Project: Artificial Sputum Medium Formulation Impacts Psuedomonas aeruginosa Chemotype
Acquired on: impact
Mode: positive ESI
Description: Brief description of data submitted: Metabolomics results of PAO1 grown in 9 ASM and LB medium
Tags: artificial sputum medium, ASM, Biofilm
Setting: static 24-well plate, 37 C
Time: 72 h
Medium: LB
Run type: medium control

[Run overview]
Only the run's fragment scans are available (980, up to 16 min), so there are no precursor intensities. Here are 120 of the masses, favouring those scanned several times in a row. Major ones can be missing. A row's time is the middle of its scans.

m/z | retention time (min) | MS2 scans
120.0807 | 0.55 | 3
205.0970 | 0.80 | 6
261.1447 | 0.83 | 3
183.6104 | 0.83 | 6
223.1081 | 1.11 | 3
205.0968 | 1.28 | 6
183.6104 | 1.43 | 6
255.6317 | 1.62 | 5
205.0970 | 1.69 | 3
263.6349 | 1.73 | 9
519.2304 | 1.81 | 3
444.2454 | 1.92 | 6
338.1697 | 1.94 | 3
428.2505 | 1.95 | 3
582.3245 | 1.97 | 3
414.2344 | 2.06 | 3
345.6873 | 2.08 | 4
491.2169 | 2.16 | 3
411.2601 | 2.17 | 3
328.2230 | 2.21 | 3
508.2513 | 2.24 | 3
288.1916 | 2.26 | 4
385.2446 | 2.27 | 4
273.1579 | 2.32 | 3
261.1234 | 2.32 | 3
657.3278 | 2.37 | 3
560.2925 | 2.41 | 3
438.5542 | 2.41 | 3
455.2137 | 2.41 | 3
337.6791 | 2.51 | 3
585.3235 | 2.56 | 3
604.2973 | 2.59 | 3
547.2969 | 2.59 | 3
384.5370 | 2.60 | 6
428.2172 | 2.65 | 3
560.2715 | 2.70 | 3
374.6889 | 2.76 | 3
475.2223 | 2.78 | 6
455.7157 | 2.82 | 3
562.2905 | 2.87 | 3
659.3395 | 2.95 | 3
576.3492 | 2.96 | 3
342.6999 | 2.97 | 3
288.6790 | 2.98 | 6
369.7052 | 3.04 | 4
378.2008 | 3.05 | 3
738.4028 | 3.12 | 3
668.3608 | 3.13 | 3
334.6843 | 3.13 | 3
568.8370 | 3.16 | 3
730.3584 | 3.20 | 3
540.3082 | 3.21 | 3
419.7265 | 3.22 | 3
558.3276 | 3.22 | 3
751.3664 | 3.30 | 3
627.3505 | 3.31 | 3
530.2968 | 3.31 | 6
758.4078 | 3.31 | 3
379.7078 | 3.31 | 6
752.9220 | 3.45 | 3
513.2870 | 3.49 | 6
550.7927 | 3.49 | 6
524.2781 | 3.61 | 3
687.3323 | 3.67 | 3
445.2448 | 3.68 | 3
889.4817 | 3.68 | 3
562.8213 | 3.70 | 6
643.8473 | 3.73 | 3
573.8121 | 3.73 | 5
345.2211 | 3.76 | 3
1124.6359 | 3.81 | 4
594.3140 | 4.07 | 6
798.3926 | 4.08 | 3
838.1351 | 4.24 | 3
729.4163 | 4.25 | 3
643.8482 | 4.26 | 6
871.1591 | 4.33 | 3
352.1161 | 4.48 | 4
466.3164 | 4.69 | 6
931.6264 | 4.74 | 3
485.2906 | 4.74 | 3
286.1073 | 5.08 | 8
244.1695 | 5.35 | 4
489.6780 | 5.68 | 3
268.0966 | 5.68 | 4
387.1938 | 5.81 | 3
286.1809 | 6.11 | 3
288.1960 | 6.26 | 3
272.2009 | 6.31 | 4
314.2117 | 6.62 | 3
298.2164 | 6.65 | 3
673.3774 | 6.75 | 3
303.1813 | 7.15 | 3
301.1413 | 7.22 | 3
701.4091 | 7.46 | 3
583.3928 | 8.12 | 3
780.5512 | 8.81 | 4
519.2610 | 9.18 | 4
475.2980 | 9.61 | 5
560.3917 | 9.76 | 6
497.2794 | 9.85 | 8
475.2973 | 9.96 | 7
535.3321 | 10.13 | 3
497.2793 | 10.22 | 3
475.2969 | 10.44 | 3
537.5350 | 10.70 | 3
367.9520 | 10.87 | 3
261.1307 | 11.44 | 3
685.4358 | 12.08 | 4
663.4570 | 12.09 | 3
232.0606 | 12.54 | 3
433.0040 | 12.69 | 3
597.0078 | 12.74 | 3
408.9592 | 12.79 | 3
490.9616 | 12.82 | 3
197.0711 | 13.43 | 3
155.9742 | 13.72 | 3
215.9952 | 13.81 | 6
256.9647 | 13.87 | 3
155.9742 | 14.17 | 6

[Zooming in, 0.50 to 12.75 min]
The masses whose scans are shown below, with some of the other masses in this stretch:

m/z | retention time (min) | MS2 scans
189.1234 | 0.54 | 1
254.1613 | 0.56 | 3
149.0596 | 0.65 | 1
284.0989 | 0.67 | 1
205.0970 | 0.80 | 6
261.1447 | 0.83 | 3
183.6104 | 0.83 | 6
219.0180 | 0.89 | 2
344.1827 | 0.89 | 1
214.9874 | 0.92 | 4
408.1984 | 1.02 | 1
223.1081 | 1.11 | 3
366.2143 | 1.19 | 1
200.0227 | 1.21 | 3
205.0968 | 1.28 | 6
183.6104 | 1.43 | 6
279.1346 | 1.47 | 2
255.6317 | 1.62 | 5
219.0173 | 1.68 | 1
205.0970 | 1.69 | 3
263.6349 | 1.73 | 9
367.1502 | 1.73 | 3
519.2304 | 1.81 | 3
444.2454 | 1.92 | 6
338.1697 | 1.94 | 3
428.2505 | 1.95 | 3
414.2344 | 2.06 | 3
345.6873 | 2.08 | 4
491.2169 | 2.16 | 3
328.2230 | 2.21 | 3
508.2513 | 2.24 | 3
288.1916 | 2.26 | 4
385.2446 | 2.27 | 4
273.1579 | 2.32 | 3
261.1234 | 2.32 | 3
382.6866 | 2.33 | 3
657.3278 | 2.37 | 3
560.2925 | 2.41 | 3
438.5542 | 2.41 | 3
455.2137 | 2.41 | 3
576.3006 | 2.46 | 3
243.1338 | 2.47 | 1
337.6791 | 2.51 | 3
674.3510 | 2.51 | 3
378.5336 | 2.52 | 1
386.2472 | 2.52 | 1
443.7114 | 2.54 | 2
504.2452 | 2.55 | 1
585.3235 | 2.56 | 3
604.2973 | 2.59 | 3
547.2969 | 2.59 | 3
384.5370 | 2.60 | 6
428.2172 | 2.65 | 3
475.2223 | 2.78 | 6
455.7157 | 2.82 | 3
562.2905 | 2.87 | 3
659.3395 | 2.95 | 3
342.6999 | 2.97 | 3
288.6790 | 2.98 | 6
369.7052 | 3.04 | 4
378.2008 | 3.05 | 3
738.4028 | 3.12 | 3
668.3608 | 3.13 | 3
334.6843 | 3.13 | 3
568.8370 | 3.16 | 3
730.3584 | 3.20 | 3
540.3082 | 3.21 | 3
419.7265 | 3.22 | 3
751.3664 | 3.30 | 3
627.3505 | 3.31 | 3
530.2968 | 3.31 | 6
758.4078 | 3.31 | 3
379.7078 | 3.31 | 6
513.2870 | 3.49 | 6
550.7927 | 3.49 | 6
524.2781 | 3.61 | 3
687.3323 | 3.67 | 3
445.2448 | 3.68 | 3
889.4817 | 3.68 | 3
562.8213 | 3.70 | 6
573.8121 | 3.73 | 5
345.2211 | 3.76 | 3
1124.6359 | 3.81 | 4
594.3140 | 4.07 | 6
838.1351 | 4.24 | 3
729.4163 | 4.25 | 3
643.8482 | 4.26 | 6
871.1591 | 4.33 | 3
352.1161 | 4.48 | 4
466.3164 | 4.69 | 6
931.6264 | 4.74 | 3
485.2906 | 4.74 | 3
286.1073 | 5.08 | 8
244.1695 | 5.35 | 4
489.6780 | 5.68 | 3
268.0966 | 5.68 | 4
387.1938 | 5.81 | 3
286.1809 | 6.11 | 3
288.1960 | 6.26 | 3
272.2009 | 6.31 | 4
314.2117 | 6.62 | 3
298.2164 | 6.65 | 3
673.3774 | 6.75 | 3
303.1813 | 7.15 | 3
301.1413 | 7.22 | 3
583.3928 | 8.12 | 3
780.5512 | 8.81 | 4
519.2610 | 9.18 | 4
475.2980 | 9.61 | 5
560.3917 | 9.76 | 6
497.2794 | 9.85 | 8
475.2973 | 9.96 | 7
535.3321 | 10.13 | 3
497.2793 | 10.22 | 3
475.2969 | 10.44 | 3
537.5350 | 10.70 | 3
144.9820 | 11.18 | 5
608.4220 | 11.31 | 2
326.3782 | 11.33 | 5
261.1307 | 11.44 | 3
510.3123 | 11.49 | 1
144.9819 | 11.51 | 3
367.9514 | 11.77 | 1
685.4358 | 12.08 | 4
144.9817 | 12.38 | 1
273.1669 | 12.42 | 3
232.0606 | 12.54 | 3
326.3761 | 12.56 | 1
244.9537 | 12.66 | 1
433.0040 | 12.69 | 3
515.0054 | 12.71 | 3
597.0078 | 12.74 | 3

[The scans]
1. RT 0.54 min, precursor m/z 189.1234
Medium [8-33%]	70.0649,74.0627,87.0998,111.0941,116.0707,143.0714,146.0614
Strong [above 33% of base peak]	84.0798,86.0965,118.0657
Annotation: Likely formula C8H16N2O3 ([M+H]+, ion C8H17N2O3+).
Structure candidates for C8H16N2O3 [M+H]+, most likely first:
  14% Gly-Ile, CCC(C)C(NC(=O)CN)C(=O)O
  86% something else
Peak formulas, by exact mass:
  118.0657 = C8H8N+
  116.0707 = C5H10NO2+ loss of C3H7NO
  86.0965 = C5H12N+ loss of C3H5NO3
  84.0798 = C5H10N+ loss of C3H7NO3
  70.0649 = C4H8N+ loss of C4H9NO3

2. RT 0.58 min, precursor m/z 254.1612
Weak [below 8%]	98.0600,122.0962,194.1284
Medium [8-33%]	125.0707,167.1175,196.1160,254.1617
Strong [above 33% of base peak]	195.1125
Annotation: [M+H]+ of C11H19N5O2; a weak lead is Verpacamide A, NC(N)=NCCCC1NC(=O)C2CCCN2C1=O or something close to it. Class: Carboxylic acids and derivatives.
Peak formulas, by exact mass:
  254.1617 = C11H20N5O2+ precursor
  195.1125 = C10H15N2O2+ loss of CH5N3
  167.1175 = C9H15N2O+ loss of C2H5N3O
  125.0707 = C6H9N2O+ loss of C5H11N3O
  98.0600 = C5H8NO+ loss of C6H12N4O

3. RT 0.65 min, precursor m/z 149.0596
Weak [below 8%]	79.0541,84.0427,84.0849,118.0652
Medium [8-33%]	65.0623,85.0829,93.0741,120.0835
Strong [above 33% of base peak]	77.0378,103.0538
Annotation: Likely formula C9H8O2 ([M+H]+, ion C9H9O2+).
Structure candidates for C9H8O2 [M+H]+, most likely first:
  7% 3-Isochromanone, O=C1Cc2ccccc2CO1
  4% Cinnamic acid, O=C(O)C=Cc1ccccc1
  89% something else
Peak formulas, by exact mass:
  103.0538 = C8H7+ loss of CH2O2
  79.0541 = C6H7+ loss of C3H2O2
  77.0378 = C6H5+ loss of C3H4O2

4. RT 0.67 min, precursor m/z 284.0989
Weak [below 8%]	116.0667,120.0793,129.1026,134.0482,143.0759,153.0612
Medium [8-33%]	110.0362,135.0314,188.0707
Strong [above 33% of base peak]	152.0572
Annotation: Tentatively Guanosine, Nc1nc2c(ncn2C2OC(CO)C(O)C2O)c(=O)[nH]1 (C10H13N5O5, [M+H]+).
Structure candidates for C10H13N5O5 [M+H]+, most likely first:
  69% Guanosine, Nc1nc2c(ncn2C2OC(CO)C(O)C2O)c(=O)[nH]1
  31% something else
Peak formulas, by exact mass:
  152.0572 = C5H6N5O+ loss of C5H8O4
  135.0314 = C7H5NO2+•

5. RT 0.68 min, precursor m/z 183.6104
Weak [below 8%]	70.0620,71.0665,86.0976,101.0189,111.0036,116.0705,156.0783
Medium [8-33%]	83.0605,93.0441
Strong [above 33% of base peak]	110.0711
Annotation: Unknown.

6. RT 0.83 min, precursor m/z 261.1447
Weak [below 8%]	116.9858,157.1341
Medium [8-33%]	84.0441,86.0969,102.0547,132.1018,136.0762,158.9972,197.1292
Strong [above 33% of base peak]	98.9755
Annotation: Ion formula probably C11H21N2O5+. This ion alone may not settle the call. Much of the strong signal is not assigned to this ion.

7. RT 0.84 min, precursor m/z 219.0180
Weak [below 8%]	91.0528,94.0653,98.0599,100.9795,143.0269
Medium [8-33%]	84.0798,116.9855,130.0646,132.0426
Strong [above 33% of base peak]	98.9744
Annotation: Reads as inorganic or metal-containing ion. This scan alone may not settle the call.

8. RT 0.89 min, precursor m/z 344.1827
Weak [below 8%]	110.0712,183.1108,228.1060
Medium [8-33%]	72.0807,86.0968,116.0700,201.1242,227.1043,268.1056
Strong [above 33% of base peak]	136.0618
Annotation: Ion formula probably C15H26N3O6+. This ion alone may not settle the call.

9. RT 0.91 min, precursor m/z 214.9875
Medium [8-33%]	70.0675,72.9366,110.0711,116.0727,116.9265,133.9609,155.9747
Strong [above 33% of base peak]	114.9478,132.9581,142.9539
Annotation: Reads as inorganic or metal-containing ion.

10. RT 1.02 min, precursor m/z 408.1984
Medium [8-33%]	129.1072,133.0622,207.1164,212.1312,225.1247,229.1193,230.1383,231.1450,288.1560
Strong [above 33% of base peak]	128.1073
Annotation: Low-mass fragments fit 128.1073 C7H14NO+.

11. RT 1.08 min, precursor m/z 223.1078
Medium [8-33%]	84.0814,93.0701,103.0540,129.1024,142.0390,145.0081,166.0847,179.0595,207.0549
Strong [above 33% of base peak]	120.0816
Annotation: Likely formula C11H14N2O3 ([M+H]+, ion C11H15N2O3+).

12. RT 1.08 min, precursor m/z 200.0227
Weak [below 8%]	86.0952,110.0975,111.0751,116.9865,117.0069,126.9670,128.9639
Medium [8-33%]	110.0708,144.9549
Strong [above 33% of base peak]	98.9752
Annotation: Reads as inorganic or metal-containing ion. This scan alone may not settle the call.

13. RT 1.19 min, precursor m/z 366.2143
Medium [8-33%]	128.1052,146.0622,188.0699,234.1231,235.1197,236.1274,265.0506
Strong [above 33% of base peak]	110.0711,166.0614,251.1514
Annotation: Ion formula probably C17H28N5O4+.
Structure candidates for C17H27N5O4 [M+H]+, most likely first:
  22% CCC(C)C(N)C(=O)NC(Cc1cnc[nH]1)C(=O)N1CCCC1C(=O)O
  8% CCC(C)C(NC(=O)C(N)Cc1cnc[nH]1)C(=O)N1CCCC1C(=O)O
  6% CC(C)CC(NC(=O)C(Cc1cnc[nH]1)NC(=O)C1CCCN1)C(=O)O
  5% CC(C)CC(N)C(=O)NC(Cc1cnc[nH]1)C(=O)N1CCCC1C(=O)O
  3% CC(C)CC(NC(=O)C(N)Cc1cnc[nH]1)C(=O)N1CCCC1C(=O)O
  56% something else
Peak formulas, by exact mass:
  251.1514 = C14H21NO3+•
  236.1274 = C13H18NO3+ loss of C4H10N4O
  234.1231 = C12H16N3O2+ loss of C5H12N2O2
  188.0699 = C11H10NO2+ loss of C6H18N4O2
  166.0614 = C7H8N3O2+
  110.0711 = C5H8N3+

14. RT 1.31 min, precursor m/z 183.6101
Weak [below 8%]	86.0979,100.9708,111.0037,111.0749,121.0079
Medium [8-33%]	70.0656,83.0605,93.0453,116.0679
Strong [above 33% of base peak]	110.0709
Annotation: No confident match or formula.

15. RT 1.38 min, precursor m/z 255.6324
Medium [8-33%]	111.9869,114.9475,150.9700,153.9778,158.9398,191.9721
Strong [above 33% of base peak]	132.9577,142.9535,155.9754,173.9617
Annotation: Reads as inorganic or metal-containing ion.

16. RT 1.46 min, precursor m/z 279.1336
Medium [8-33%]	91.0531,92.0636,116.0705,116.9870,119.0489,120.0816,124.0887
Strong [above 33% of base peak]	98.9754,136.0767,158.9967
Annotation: Ion formula C14H19N2O4+; adduct and structure open.

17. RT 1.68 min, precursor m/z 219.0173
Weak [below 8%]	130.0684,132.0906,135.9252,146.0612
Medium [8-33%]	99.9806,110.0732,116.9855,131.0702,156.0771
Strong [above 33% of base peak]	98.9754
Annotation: Reads as inorganic or metal-containing ion.

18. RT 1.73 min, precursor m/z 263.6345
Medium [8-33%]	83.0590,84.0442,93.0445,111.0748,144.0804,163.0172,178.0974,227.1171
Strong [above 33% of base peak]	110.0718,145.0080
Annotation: Unknown.

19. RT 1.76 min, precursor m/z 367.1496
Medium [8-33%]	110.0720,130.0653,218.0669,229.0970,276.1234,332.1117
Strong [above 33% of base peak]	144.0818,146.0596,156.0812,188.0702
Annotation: Tentatively 1-beta-D-Glucopyranosyl-L-tryptophan, NC(Cc1cn(C2OC(CO)C(O)C(O)C2O)c2ccccc12)C(=O)O (C17H22N2O7, [M+H]+). Class: Nucleoside and nucleotide analogues.
Structure candidates for C17H22N2O7 [M+H]+, most likely first:
  69% 1-beta-D-Glucopyranosyl-L-tryptophan, NC(Cc1cn(C2OC(CO)C(O)C(O)C2O)c2ccccc12)C(=O)O
  9% Tryptophan 2-C-mannoside, NC(Cc1c(C2OC(CO)C(O)C(O)C2O)[nH]c2ccccc12)C(=O)O
  22% something else
Peak formulas, by exact mass:
  332.1117 = C17H18NO6+ loss of H2O + NH3
  276.1234 = C15H18NO4+ loss of C2H5NO3
  229.0970 = C13H13N2O2+ loss of C4H10O5
  188.0702 = C11H10NO2+ loss of C6H13NO5
  156.0812 = C11H10N+
  146.0596 = C9H8NO+
  130.0653 = C9H8N+

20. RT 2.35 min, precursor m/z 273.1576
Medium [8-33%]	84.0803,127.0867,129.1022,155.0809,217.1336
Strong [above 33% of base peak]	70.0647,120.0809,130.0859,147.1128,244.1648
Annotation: Low-mass fragments fit 147.1128 C6H15N2O2+, 130.0859 C6H12NO2+, 129.1022 C6H13N2O+, 127.0867 C6H11N2O+, 120.0809 C8H10N+, 84.0803 C5H10N+, 70.0647 C4H8N+. Commonly read as 120.0809 (phenylalanine immonium), 84.0803 (lysine or pipecolate immonium), 70.0647 (proline immonium), though other structures fit.

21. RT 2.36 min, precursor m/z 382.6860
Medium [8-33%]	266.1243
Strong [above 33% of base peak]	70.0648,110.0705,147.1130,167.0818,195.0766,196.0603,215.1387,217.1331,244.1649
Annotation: Low-mass fragments fit 110.0705 C5H8N3+, 70.0648 C4H8N+. Commonly read as 110.0705 (histidine immonium), 70.0648 (proline immonium), though other structures fit.

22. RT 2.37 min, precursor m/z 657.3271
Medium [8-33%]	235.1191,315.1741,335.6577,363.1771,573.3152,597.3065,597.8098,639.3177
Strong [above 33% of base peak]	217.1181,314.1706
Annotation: Losses from the precursor: H2O to 639.3177, C2H4O2 to 597.3065.

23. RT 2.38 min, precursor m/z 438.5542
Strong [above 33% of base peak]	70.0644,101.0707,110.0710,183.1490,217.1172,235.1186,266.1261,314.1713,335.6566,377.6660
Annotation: Low-mass fragments fit 110.0710 C5H8N3+, 101.0707 C4H9N2O+, 70.0644 C4H8N+. Commonly read as 110.0710 (histidine immonium), 70.0644 (proline immonium), though other structures fit.

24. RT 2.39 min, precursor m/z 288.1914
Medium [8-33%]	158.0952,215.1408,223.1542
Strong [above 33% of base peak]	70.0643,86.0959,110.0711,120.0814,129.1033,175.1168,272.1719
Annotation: Likely formula C13H25N3O4 ([M+H]+, ion C13H26N3O4+). Class: Polypeptides. This scan alone may not settle the call.
Structure candidates for C13H25N3O4 [M+H]+, most likely first:
  22% Leu-Gly-Val, CC(C)CC(N)C(=O)NCC(=O)NC(C(=O)O)C(C)C
  14% Ile-Gly-Val, CCC(C)C(N)C(=O)NCC(=O)NC(C(=O)O)C(C)C
  64% something else
Peak formulas, by exact mass:
  215.1408 = C13H17N3+•
  158.0952 = C11H12N+
  120.0814 = C8H10N+
  110.0711 = C5H8N3+ loss of C8H18O4
  86.0959 = C5H12N+
  70.0643 = C4H8N+

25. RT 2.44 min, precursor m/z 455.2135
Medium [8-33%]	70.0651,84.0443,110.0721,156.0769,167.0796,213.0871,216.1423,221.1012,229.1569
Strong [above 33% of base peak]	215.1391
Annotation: Ion formula probably C20H31N4O8+.
Peak formulas, by exact mass:
  229.1569 = C14H19N3+•
  221.1012 = C9H17O6+
  215.1391 = C10H19N2O3+
  213.0871 = C9H13N2O4+
  156.0769 = C6H10N3O2+
  84.0443 = C4H6NO+
  70.0651 = C4H8N+

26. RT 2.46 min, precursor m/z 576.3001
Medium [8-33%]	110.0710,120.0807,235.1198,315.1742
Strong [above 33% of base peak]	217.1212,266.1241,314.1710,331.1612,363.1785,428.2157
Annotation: Ion formula probably C23H42N7O10+. The call may need more than this one scan.
Peak formulas, by exact mass:
  331.1612 = C13H23N4O6+
  235.1198 = C13H17NO3+•
  217.1212 = C14H17O2+
  120.0807 = C8H10N+
  110.0710 = C5H8N3+

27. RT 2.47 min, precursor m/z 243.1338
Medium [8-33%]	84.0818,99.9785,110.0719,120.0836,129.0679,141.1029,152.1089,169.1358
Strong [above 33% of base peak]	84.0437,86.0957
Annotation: Likely formula C11H18N2O4 ([M+H]+, ion C11H19N2O4+). Class: Carboxylic acids and derivatives.
Structure candidates, most likely first:
  14% Pyroglutamylleucine, CC(C)CC(NC(=O)C1CCC(=O)N1)C(=O)O as [M+H]+
  5% gamma-Glu-Ile, CCC(C)C(NC(=O)CCC(N)C(=O)O)C(=O)O as [M+H-H2O]+
  3% PyroglutamylIsoleucine, CCC(C)C(NC(=O)C1CCC(=O)N1)C(=O)O as [M+H]+
  78% something else
Peak formulas, by exact mass:
  141.1029 = C7H13N2O+ loss of C4H6O3
  99.9785 = C3O4+•
  86.0957 = C5H12N+ loss of C6H7NO4
  84.0437 = C4H6NO+ loss of C7H13NO3

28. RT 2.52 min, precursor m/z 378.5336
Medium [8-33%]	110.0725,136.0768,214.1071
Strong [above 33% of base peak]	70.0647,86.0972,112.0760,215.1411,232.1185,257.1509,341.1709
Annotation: Low-mass fragments fit 112.0760 C6H10NO+, 70.0647 C4H8N+. Commonly read as 70.0647 (proline immonium), though other structures fit.

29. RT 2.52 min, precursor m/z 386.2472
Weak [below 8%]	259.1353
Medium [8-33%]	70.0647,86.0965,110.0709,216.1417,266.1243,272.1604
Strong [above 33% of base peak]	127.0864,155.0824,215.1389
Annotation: Likely formula C18H32N4O5 ([M+H]+, ion C18H33N4O5+). Class: Polypeptides. The selected precursor is its M+1 isotope peak.

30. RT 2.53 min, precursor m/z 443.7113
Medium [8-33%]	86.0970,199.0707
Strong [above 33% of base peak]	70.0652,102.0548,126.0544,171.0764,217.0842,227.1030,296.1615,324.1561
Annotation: Low-mass fragments fit 102.0548 C4H8NO2+, 86.0970 C5H12N+, 70.0652 C4H8N+. Commonly read as 86.0970 (leucine or isoleucine immonium), 70.0652 (proline immonium), though other structures fit.

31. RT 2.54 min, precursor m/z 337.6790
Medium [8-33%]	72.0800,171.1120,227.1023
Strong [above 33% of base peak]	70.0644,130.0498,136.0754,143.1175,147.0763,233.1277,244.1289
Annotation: Low-mass fragments fit 136.0754 C8H10NO+, 130.0498 C5H8NO3+, 72.0800 C4H10N+, 70.0644 C4H8N+. Commonly read as 136.0754 (tyrosine immonium), 70.0644 (proline immonium), though other structures fit.

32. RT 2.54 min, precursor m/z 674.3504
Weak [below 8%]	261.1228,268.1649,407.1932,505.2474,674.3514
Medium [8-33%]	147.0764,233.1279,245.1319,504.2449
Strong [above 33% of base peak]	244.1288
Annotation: [M+H]+ of C32H47N7O9; a weak lead is CC(N)C(=O)NC(C(=O)N1CCCC1C(=O)NC(Cc1ccc(O)cc1)C(=O)N1CCCC1C(=O)NC(CCC(N)=O)C(=O)O)C(C)C or something close to it.
Peak formulas, by exact mass:
  674.3514 = C32H48N7O9+ precursor
  504.2449 = C24H34N5O7+ loss of C8H14N2O2
  268.1649 = C13H22N3O3+
  261.1228 = C14H17N2O3+
  233.1279 = C13H17N2O2+
  147.0764 = C5H11N2O3+

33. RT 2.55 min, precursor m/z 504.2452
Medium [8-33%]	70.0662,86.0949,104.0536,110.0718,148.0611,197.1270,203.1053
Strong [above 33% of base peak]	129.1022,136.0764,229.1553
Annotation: Ion formula probably C24H34N5O7+. The call may need more than this one scan.
Structure candidates for C24H33N5O7 [M+H]+, most likely first:
  10% NC(=O)CCC(NC(=O)C1CCCN1C(=O)C(Cc1ccc(O)cc1)NC(=O)C1CCCN1)C(=O)O (in silico)
  90% something else
Peak formulas, by exact mass:
  229.1553 = C11H21N2O3+
  203.1053 = C13H15O2+
  197.1270 = C8H15N5O+•
  136.0764 = C8H10NO+
  129.1022 = C6H13N2O+
  110.0718 = C5H8N3+

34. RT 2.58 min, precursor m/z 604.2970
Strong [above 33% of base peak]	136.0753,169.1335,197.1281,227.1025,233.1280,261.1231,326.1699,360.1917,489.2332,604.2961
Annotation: Likely beta-casochemotide-1, CC(C)C(NC(=O)C1CCCN1C(=O)C(N)Cc1ccc(O)cc1)C(=O)NC(CCC(=O)O)C(=O)N1CCCC1C(=O)O or a close isomer (C29H41N5O9, [M+H]+). Class: Polypeptides.
Peak formulas, by exact mass:
  604.2961 = C29H42N5O9+ precursor
  489.2332 = C24H33N4O7+ loss of C5H9NO2
  360.1917 = C19H26N3O4+
  326.1699 = C15H24N3O5+
  261.1231 = C14H17N2O3+
  233.1280 = C13H17N2O2+
  227.1025 = C10H15N2O4+
  197.1281 = C10H17N2O2+
  169.1335 = C9H17N2O+
  136.0753 = C8H10NO+

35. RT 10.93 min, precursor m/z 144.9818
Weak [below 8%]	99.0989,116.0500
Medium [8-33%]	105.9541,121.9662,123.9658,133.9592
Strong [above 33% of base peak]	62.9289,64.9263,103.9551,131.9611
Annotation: Reads as inorganic or metal-containing ion.

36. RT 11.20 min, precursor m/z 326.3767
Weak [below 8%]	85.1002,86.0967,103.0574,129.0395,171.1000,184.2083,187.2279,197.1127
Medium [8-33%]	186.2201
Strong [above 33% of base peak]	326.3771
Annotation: Ion formula C22H48N+; adduct and structure open. This scan alone may not settle the call.

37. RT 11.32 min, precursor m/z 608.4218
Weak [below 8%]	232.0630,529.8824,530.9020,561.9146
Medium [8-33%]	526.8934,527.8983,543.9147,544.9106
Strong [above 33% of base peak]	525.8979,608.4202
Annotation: Ion formula probably C36H60NNaO3P+. This ion alone may not settle the call.

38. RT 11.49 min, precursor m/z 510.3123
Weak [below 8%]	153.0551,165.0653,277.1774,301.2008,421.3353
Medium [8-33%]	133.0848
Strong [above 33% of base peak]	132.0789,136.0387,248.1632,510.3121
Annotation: Likely formula C33H39N3O2 ([M+H]+, ion C33H40N3O2+). Class: Phenol ethers.
Peak formulas, by exact mass:
  510.3121 = C33H40N3O2+ precursor
  277.1774 = C15H23N3O2+•
  248.1632 = C15H22NO2+
  165.0653 = C8H9N2O2+
  136.0387 = C7H6NO2+

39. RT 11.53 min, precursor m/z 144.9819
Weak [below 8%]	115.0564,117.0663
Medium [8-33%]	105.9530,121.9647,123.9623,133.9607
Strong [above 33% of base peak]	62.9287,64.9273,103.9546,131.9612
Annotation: Reads as inorganic or metal-containing ion.

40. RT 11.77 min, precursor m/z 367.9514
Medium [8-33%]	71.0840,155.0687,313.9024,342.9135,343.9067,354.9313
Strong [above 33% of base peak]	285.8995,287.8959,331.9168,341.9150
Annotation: Reads as inorganic or metal-containing ion. This scan alone may not settle the call.

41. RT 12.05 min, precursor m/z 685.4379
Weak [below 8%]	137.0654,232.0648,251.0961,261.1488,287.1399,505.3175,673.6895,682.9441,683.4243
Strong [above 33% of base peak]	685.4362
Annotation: Ion formula C42H63NaO4P+; adduct and structure open. This ion alone may not settle the call.

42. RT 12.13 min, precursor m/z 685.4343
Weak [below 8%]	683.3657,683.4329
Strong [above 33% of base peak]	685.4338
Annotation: Ion formula C42H63NaO4P+; adduct and structure open. This ion alone may not settle the call.

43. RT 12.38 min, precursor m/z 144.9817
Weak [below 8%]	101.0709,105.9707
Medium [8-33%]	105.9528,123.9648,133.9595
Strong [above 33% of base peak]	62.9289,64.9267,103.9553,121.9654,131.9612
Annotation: Reads as inorganic or metal-containing ion.

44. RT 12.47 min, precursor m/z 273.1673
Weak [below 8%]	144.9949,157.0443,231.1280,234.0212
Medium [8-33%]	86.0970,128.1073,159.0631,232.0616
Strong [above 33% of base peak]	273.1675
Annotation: Low-mass fragments fit 128.1073 C7H14NO+, 86.0970 C5H12N+. Commonly read as 86.0970 (leucine or isoleucine immonium), though other structures fit.

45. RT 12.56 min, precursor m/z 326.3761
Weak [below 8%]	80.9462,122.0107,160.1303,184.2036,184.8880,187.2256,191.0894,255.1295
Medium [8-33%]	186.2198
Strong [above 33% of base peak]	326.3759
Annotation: Ion formula C22H48N+; adduct and structure open. This scan alone may not settle the call.

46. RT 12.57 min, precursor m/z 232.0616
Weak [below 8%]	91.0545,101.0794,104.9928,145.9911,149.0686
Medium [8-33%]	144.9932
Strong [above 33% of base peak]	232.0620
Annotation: Likely 3[N-Morpholino]propane sulfonic acid, O=S(=O)(O)CCCN1CCOCC1 (C7H15NO4S, [M+Na]+). This scan alone may not settle the call.
Structure candidates for C7H15NO4S [M+Na]+, most likely first:
  87% 3[N-Morpholino]propane sulfonic acid, O=S(=O)(O)CCCN1CCOCC1
  13% something else
Peak formulas, by exact mass:
  232.0620 = C7H15NNaO4S+ precursor
  144.9932 = C3H6NaO3S+ loss of C4H9NO
  91.0545 = C7H7+

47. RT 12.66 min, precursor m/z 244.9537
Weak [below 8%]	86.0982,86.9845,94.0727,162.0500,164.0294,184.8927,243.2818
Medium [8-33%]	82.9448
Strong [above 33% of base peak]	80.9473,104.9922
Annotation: Reads as inorganic or metal-containing ion.

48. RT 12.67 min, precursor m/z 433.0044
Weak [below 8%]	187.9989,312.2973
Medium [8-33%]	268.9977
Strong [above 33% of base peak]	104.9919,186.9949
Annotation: Probably not a sample metabolite as such: salt cluster ion, C10H15O10Na6+.

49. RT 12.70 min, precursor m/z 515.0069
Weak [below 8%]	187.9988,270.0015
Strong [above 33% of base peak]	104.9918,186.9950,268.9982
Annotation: Probably not a sample metabolite as such: salt cluster ion, C12H18O12Na7+.

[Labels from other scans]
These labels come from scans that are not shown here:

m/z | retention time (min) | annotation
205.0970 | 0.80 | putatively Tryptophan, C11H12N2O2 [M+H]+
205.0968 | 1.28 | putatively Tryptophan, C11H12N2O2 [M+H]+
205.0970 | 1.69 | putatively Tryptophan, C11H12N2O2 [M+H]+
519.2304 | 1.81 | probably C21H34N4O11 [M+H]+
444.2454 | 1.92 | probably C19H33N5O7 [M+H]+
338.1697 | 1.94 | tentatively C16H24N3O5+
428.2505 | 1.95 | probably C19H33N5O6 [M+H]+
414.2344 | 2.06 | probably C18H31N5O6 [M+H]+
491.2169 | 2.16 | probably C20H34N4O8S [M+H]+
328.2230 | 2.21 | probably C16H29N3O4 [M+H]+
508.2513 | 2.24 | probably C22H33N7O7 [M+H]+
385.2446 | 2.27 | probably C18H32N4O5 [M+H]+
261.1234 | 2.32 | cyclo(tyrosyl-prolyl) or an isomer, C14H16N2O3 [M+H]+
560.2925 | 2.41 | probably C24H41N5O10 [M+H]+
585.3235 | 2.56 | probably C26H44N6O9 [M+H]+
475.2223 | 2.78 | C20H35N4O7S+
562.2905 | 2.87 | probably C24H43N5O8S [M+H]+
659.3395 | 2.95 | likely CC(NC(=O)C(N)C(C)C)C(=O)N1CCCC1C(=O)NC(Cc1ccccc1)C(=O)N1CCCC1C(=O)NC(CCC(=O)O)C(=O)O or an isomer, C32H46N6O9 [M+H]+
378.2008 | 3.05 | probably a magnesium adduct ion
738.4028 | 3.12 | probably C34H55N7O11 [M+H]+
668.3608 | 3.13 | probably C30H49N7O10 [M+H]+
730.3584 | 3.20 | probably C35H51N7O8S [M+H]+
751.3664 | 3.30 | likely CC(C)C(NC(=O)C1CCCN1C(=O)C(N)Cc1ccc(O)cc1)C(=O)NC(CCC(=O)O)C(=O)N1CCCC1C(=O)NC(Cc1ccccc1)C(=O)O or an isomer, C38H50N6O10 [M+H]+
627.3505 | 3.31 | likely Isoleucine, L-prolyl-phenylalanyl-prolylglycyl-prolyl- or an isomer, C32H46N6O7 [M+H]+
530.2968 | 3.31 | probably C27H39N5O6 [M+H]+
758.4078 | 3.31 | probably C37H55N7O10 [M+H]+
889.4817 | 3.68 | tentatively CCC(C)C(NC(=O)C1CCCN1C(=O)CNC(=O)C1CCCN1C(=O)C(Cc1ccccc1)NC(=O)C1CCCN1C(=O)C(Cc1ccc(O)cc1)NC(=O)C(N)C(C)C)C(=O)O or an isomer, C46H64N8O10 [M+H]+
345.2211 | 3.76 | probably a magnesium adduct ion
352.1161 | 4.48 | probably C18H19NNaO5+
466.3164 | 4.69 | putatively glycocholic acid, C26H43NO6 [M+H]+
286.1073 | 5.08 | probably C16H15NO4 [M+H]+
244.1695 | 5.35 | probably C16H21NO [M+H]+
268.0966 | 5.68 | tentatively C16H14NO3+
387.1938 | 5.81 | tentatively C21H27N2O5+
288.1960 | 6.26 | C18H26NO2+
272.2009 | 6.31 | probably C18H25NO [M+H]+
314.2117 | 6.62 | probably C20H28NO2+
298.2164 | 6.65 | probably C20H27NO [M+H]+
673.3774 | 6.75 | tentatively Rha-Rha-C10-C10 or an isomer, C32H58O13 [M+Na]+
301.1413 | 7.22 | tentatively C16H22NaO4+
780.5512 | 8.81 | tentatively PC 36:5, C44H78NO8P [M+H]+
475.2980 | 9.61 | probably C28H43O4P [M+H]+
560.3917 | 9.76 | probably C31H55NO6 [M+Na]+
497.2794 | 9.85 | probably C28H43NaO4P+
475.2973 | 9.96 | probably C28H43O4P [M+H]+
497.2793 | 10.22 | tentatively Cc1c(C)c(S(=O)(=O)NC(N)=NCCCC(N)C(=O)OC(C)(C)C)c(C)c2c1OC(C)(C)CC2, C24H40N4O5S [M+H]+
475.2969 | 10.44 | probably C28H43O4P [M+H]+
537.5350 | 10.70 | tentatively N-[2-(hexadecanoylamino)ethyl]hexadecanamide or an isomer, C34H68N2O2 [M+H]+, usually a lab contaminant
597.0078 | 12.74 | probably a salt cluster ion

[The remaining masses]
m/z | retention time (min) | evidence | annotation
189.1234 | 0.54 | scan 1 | probably C8H16N2O3 [M+H]+
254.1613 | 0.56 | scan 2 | tentatively Verpacamide A or an isomer, C11H19N5O2 [M+H]+
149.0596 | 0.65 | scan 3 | probably C9H8O2 [M+H]+
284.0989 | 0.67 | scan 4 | tentatively Guanosine, C10H13N5O5 [M+H]+
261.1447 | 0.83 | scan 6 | tentatively C11H21N2O5+ (the spectrum may be mixed)
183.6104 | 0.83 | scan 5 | not assigned
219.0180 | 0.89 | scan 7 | probably an inorganic or metal-containing ion
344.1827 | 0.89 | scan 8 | tentatively C15H26N3O6+
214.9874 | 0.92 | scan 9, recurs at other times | probably an inorganic or metal-containing ion (perhaps background, or a peak's tail)
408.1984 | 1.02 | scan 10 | not assigned
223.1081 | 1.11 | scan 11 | probably C11H14N2O3 [M+H]+
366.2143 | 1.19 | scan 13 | tentatively C17H28N5O4+
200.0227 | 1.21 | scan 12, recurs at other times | probably an inorganic or metal-containing ion (perhaps background, or a peak's tail)
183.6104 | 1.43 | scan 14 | not assigned
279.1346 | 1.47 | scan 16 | probably C14H19N2O4+
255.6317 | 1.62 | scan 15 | probably an inorganic or metal-containing ion
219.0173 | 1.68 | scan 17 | probably an inorganic or metal-containing ion
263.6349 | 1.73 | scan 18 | not assigned
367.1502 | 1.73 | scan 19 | tentatively 1-beta-D-Glucopyranosyl-L-tryptophan, C17H22N2O7 [M+H]+
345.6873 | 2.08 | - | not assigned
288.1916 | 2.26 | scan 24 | probably C13H25N3O4 [M+H]+
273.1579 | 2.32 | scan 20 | not assigned
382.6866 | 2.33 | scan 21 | not assigned
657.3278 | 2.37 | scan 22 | not assigned
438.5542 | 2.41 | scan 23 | not assigned
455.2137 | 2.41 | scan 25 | tentatively C20H31N4O8+
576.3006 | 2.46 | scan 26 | tentatively C23H42N7O10+
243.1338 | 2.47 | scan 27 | probably C11H18N2O4 [M+H]+
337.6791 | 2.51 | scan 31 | not assigned
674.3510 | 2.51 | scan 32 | tentatively CC(N)C(=O)NC(C(=O)N1CCCC1C(=O)NC(Cc1ccc(O)cc1)C(=O)N1CCCC1C(=O)NC(CCC(N)=O)C(=O)O)C(C)C or an isomer, C32H47N7O9 [M+H]+
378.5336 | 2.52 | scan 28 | not assigned
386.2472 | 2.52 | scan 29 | perhaps an isotope peak of C18H33N4O5+
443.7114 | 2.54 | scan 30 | not assigned
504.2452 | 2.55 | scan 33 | tentatively C24H34N5O7+
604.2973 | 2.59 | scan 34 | likely beta-casochemotide-1 or an isomer, C29H41N5O9 [M+H]+
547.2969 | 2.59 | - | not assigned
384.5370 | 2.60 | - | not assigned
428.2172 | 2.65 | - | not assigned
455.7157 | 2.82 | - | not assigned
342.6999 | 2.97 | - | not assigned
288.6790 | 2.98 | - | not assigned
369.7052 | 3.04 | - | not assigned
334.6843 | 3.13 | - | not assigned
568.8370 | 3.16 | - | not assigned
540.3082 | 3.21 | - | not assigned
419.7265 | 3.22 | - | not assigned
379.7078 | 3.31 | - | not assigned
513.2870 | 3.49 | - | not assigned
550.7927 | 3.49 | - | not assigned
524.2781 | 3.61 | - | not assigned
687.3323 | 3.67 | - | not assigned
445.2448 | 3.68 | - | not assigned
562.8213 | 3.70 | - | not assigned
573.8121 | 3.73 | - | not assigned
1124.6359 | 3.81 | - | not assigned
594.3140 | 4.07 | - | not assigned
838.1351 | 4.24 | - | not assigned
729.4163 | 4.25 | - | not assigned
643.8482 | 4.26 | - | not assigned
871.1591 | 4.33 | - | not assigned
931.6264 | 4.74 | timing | probably [2M+H]+ of the molecule that gives 466.3164 (putatively glycocholic acid)
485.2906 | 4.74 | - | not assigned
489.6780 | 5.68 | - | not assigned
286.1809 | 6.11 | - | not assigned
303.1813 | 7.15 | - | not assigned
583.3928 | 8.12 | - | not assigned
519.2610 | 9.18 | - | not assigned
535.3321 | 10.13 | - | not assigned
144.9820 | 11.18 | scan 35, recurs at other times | probably an inorganic or metal-containing ion (perhaps background, or a peak's tail)
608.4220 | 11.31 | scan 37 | tentatively C36H60NNaO3P+
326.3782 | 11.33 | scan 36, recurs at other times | probably C22H48N+ (perhaps background, or a peak's tail)
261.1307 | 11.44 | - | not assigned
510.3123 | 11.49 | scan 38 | probably C33H39N3O2 [M+H]+
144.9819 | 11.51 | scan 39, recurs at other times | probably an inorganic or metal-containing ion (perhaps background, or a peak's tail)
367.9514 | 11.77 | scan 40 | probably an inorganic or metal-containing ion
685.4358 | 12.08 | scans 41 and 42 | probably C42H63NaO4P+
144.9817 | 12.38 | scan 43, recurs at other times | probably an inorganic or metal-containing ion (perhaps background, or a peak's tail)
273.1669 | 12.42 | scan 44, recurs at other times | not assigned (perhaps background, or a peak's tail)
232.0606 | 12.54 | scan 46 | likely 3[N-Morpholino]propane sulfonic acid, C7H15NO4S [M+Na]+, usually a lab contaminant
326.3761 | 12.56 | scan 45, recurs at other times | probably C22H48N+ (perhaps background, or a peak's tail)
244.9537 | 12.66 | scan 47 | probably an inorganic or metal-containing ion
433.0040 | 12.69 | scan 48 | probably a salt cluster ion
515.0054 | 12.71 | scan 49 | probably a salt cluster ion

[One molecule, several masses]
- At 4.69 min, 2 masses probably come from one molecule, putatively glycocholic acid (C26H43NO6): 466.3164 [M+H]+ and 931.6264 [2M+H]+.